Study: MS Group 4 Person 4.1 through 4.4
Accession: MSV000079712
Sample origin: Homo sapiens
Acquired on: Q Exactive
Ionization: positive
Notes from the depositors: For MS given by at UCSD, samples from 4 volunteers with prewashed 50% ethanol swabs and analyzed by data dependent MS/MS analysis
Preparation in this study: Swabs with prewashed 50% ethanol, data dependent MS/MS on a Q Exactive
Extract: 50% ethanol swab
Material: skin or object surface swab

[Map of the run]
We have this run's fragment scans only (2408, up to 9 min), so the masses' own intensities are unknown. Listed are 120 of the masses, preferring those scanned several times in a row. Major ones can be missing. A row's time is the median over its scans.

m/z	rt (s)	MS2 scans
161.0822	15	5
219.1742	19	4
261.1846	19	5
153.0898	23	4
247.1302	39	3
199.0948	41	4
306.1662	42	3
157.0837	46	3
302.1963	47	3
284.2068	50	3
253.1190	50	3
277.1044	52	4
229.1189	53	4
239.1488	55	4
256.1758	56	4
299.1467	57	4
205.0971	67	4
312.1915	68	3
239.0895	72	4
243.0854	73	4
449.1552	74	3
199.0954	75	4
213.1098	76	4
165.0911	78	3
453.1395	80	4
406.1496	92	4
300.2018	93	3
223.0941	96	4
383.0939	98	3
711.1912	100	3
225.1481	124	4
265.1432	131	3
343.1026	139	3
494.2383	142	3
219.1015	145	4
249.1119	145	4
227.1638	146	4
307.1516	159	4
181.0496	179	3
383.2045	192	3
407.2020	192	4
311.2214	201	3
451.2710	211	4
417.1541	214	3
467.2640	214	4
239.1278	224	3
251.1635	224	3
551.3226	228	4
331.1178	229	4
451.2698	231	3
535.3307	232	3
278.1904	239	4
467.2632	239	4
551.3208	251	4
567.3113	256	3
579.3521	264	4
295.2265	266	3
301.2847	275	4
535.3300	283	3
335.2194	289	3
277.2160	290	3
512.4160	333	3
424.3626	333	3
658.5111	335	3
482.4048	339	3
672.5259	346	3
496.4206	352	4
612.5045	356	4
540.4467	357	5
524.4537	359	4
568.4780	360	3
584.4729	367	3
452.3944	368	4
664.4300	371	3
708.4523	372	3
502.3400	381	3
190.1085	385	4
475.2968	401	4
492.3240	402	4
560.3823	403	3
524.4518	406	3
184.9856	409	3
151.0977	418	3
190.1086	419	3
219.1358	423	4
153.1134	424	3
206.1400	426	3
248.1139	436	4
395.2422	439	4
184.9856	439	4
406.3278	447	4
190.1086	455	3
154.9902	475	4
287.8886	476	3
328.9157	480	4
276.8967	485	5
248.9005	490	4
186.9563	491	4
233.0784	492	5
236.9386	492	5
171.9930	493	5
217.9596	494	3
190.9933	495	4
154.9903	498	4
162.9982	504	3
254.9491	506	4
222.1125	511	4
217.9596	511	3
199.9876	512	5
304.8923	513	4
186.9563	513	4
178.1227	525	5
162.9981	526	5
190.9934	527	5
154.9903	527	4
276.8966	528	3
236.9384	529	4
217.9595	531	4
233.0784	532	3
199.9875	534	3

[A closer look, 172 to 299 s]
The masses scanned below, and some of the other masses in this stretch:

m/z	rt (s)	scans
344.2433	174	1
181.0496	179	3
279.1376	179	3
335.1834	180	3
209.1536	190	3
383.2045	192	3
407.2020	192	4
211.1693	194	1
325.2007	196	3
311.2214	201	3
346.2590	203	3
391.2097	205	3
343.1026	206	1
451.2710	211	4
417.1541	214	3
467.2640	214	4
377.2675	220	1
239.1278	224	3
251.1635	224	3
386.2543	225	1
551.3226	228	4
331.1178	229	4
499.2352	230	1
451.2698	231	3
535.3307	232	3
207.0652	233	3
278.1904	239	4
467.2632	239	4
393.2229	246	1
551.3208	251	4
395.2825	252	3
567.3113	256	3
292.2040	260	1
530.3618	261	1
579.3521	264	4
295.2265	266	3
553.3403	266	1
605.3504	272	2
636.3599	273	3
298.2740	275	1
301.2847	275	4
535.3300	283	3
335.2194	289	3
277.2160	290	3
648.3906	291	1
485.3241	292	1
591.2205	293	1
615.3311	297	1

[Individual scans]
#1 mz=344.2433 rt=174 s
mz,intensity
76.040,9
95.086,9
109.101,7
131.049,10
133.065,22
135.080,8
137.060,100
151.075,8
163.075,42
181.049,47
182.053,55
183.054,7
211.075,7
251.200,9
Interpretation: Composition C18H34NO5+; not identified further. This scan alone may not settle the call.
Peaks: 76.040 C2H6NO2+; 95.086 C7H11+; 109.101 C8H13+; 131.049 C9H7O+; 133.065 C9H9O+; 135.080 C9H11O+; 137.060 C8H9O2+; 151.075 C9H11O2+; 163.075 C10H11O2+; 181.049 C9H9O4+; 251.200 C16H27O2+

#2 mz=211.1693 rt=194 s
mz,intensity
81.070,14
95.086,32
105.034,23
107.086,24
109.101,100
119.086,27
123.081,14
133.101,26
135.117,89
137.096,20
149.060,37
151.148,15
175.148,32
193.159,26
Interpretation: C13H23O2+; most likely C13H22O2 as [M+H]+. No structure assigned.
Peaks: 81.070 C6H9+; 95.086 C7H11+; 107.086 C8H11+; 109.101 C8H13+; 123.081 C8H11O+; 133.101 C10H13+; 135.117 C10H15+; 137.096 C9H13O+; 151.148 C11H19+; 175.148 C13H19+; 193.159 C13H21O+

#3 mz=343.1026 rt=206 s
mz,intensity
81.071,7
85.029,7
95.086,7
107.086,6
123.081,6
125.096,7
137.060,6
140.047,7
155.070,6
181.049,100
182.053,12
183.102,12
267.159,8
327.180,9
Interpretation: C15H19O9+; most likely C15H18O9 as [M+H]+. No structure assigned.
Peaks: 81.071 C6H9+; 85.029 C4H5O2+; 95.086 C7H11+; 107.086 C8H11+; 123.081 C8H11O+; 125.096 C8H13O+; 137.060 C8H9O2+; 155.070 C8H11O3+; 181.049 C9H9O4+; 183.102 C10H15O3+

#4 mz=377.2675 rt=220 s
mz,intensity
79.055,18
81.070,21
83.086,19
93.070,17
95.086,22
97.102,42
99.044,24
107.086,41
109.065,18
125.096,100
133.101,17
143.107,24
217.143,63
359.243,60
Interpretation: Small ions: 143.107 C8H15O2+, 133.101 C10H13+, 125.096 C8H13O+, 109.065 C7H9O+, 107.086 C8H11+, 99.044 C5H7O2+, 97.102 C7H13+, 95.086 C7H11+, 93.070 C7H9+, 83.086 C6H11+, 81.070 C6H9+, 79.055 C6H7+. No formula scored well. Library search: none.

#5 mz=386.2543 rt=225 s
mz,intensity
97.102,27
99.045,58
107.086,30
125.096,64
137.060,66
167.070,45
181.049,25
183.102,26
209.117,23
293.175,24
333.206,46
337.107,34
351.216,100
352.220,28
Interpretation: Small ions: 125.096 C8H13O+, 107.086 C8H11+, 99.045 C5H7O2+, 97.102 C7H13+. Tentative formulas, best first: C20H36NO6+ 0.37. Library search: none.

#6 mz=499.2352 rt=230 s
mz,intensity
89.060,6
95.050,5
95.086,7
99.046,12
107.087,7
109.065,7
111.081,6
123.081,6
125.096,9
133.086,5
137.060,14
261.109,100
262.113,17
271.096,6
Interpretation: Small ions: 133.086 C6H13O3+, 125.096 C8H13O+, 123.081 C8H11O+, 111.081 C7H11O+, 109.065 C7H9O+, 95.086 C7H11+, 95.050 C6H7O+, 89.060 C4H9O2+. No formula scored well. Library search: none.

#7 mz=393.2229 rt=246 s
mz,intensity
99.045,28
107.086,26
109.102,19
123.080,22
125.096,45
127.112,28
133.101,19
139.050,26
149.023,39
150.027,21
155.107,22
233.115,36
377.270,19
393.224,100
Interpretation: Small ions: 155.107 C9H15O2+, 139.050 C6H7N2O2+, 133.101 C10H13+, 127.112 C8H15O+, 125.096 C8H13O+, 123.080 C8H11O+, 109.102 C8H13+, 107.086 C8H11+, 99.045 C5H7O2+. No formula scored well. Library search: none.

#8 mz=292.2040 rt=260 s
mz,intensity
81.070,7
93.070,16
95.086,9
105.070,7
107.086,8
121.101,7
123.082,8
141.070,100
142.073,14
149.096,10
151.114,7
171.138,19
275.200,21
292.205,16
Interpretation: Tentative composition C21H26N+.
Peaks: 81.070 C6H9+; 93.070 C7H9+; 95.086 C7H11+; 105.070 C8H9+; 107.086 C8H11+; 121.101 C9H13+; 141.070 C11H9+; 292.205 C21H26N+ (precursor)

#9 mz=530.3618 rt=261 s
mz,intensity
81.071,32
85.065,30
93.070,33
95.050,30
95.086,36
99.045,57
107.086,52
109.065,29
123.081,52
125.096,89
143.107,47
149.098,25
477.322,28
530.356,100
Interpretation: Tentative formulas, best first: C35H48NO3+ 0.59. If C35H48NO3+: peaks explained: 143.107 C8H15O2+, 125.096 C8H13O+, 123.081 C8H11O+, 109.065 C7H9O+, 107.086 C8H11+, 99.045 C5H7O2+, 95.086 C7H11+, 95.050 C6H7O+, 93.070 C7H9+, 85.065 C5H9O+, 81.071 C6H9+. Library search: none.

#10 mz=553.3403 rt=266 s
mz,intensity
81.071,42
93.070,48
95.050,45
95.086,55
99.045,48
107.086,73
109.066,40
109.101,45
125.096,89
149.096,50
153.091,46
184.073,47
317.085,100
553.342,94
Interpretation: Small ions: 149.096 C10H13O+, 125.096 C8H13O+, 109.101 C8H13+, 107.086 C8H11+, 99.045 C5H7O2+, 95.086 C7H11+, 95.050 C6H7O+, 93.070 C7H9+, 81.071 C6H9+. No formula scored well. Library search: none.

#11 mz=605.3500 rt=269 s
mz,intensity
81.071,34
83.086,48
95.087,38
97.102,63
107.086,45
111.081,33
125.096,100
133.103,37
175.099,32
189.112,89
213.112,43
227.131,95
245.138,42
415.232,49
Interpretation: C30H53O12+; most likely C30H52O12 as [M+H]+. No structure assigned.
Peaks: 81.071 C6H9+; 83.086 C6H11+; 97.102 C7H13+; 107.086 C8H11+; 111.081 C7H11O+; 125.096 C8H13O+; 189.112 C9H17O4+; 213.112 C11H17O4+; 245.138 C12H21O5+; 415.232 C21H35O8+

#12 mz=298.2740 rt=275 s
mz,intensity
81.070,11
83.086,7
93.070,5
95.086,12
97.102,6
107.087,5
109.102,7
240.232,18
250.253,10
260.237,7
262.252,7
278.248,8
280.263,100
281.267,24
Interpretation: Tentatively the lipid SPB 18:2;O2 (C18H35NO2, [M+H]+).
Peaks: 81.070 C6H9+; 83.086 C6H11+; 93.070 C7H9+; 95.086 C7H11+; 97.102 C7H13+; 109.102 C8H13+; 240.232 C15H30NO+; 250.253 C17H32N+; 262.252 C18H32N+; 280.263 C18H34NO+

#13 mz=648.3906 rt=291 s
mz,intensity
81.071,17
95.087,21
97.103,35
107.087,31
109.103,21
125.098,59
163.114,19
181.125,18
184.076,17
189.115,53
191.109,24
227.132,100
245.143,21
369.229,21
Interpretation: No formula scored well. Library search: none.

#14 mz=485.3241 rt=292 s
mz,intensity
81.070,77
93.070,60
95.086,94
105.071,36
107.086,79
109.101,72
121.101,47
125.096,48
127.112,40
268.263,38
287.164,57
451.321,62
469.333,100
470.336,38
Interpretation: Tentative composition C30H45O5+. This spectrum alone may not be enough to confirm it.
Peaks: 81.070 C6H9+; 93.070 C7H9+; 95.086 C7H11+; 107.086 C8H11+; 109.101 C8H13+; 121.101 C9H13+; 125.096 C8H13O+; 127.112 C8H15O+; 287.164 C18H23O3+

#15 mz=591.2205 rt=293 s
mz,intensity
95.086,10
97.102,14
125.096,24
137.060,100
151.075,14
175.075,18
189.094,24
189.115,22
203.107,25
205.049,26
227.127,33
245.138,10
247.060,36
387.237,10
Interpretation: Small ions: 125.096 C8H13O+, 97.102 C7H13+, 95.086 C7H11+. No formula scored well. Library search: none.

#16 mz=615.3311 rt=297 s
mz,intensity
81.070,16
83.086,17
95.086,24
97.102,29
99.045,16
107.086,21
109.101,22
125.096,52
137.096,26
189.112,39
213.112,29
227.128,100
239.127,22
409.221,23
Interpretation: Tentative formulas, best first: C38H47O7+ 0.58. The first would be C38H46O7 as [M+H]+. If C38H47O7+: assigned product ions: 409.221 C22H33O7+, 239.127 C13H19O4+, 227.128 C12H19O4+, 213.112 C11H17O4+, 189.112 C9H17O4+, 137.096 C9H13O+, 125.096 C8H13O+, 109.101 C8H13+, 107.086 C8H11+, 99.045 C5H7O2+, 97.102 C7H13+, 95.086 C7H11+, 83.086 C6H11+, 81.070 C6H9+. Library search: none.

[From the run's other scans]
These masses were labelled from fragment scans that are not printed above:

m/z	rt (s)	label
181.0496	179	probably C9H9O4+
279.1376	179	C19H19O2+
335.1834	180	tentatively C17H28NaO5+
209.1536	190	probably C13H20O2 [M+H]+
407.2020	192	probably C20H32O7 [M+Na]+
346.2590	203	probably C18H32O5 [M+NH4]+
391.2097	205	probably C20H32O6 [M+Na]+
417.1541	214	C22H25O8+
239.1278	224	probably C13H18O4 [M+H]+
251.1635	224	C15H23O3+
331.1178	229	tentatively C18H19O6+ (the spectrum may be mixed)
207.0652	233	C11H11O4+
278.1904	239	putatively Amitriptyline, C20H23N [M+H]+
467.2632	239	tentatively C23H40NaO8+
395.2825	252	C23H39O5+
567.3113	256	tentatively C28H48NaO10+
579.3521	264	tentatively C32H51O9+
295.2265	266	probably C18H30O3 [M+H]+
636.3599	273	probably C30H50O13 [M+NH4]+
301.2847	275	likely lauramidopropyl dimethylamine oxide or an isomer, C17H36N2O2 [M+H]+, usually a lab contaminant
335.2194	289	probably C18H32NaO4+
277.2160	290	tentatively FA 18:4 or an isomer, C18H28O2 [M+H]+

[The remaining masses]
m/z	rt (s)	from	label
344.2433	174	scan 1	probably C18H34NO5+
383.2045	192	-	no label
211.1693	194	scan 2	probably C13H22O2 [M+H]+
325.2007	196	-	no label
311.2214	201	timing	probably [M+H-H2O]+ of the molecule that gives 346.2590 (C18H32O5)
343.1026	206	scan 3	probably C15H18O9 [M+H]+
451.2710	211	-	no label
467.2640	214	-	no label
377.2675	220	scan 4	no label
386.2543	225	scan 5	no label
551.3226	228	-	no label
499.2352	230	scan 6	no label
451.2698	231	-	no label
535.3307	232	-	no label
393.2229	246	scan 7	no label
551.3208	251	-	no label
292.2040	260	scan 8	tentatively C21H26N+
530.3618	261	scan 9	no label
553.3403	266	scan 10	no label
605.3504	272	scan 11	probably C30H52O12 [M+H]+
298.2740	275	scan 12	tentatively SPB 18:2;O2, C18H35NO2 [M+H]+
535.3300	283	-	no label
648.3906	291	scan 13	no label
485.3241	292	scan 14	tentatively C30H45O5+
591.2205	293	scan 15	no label
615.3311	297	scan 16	no label

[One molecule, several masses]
- At 203 s, 2 masses probably come from one molecule, C18H32O5: 346.2590 [M+NH4]+ and 311.2214 [M+H-H2O]+.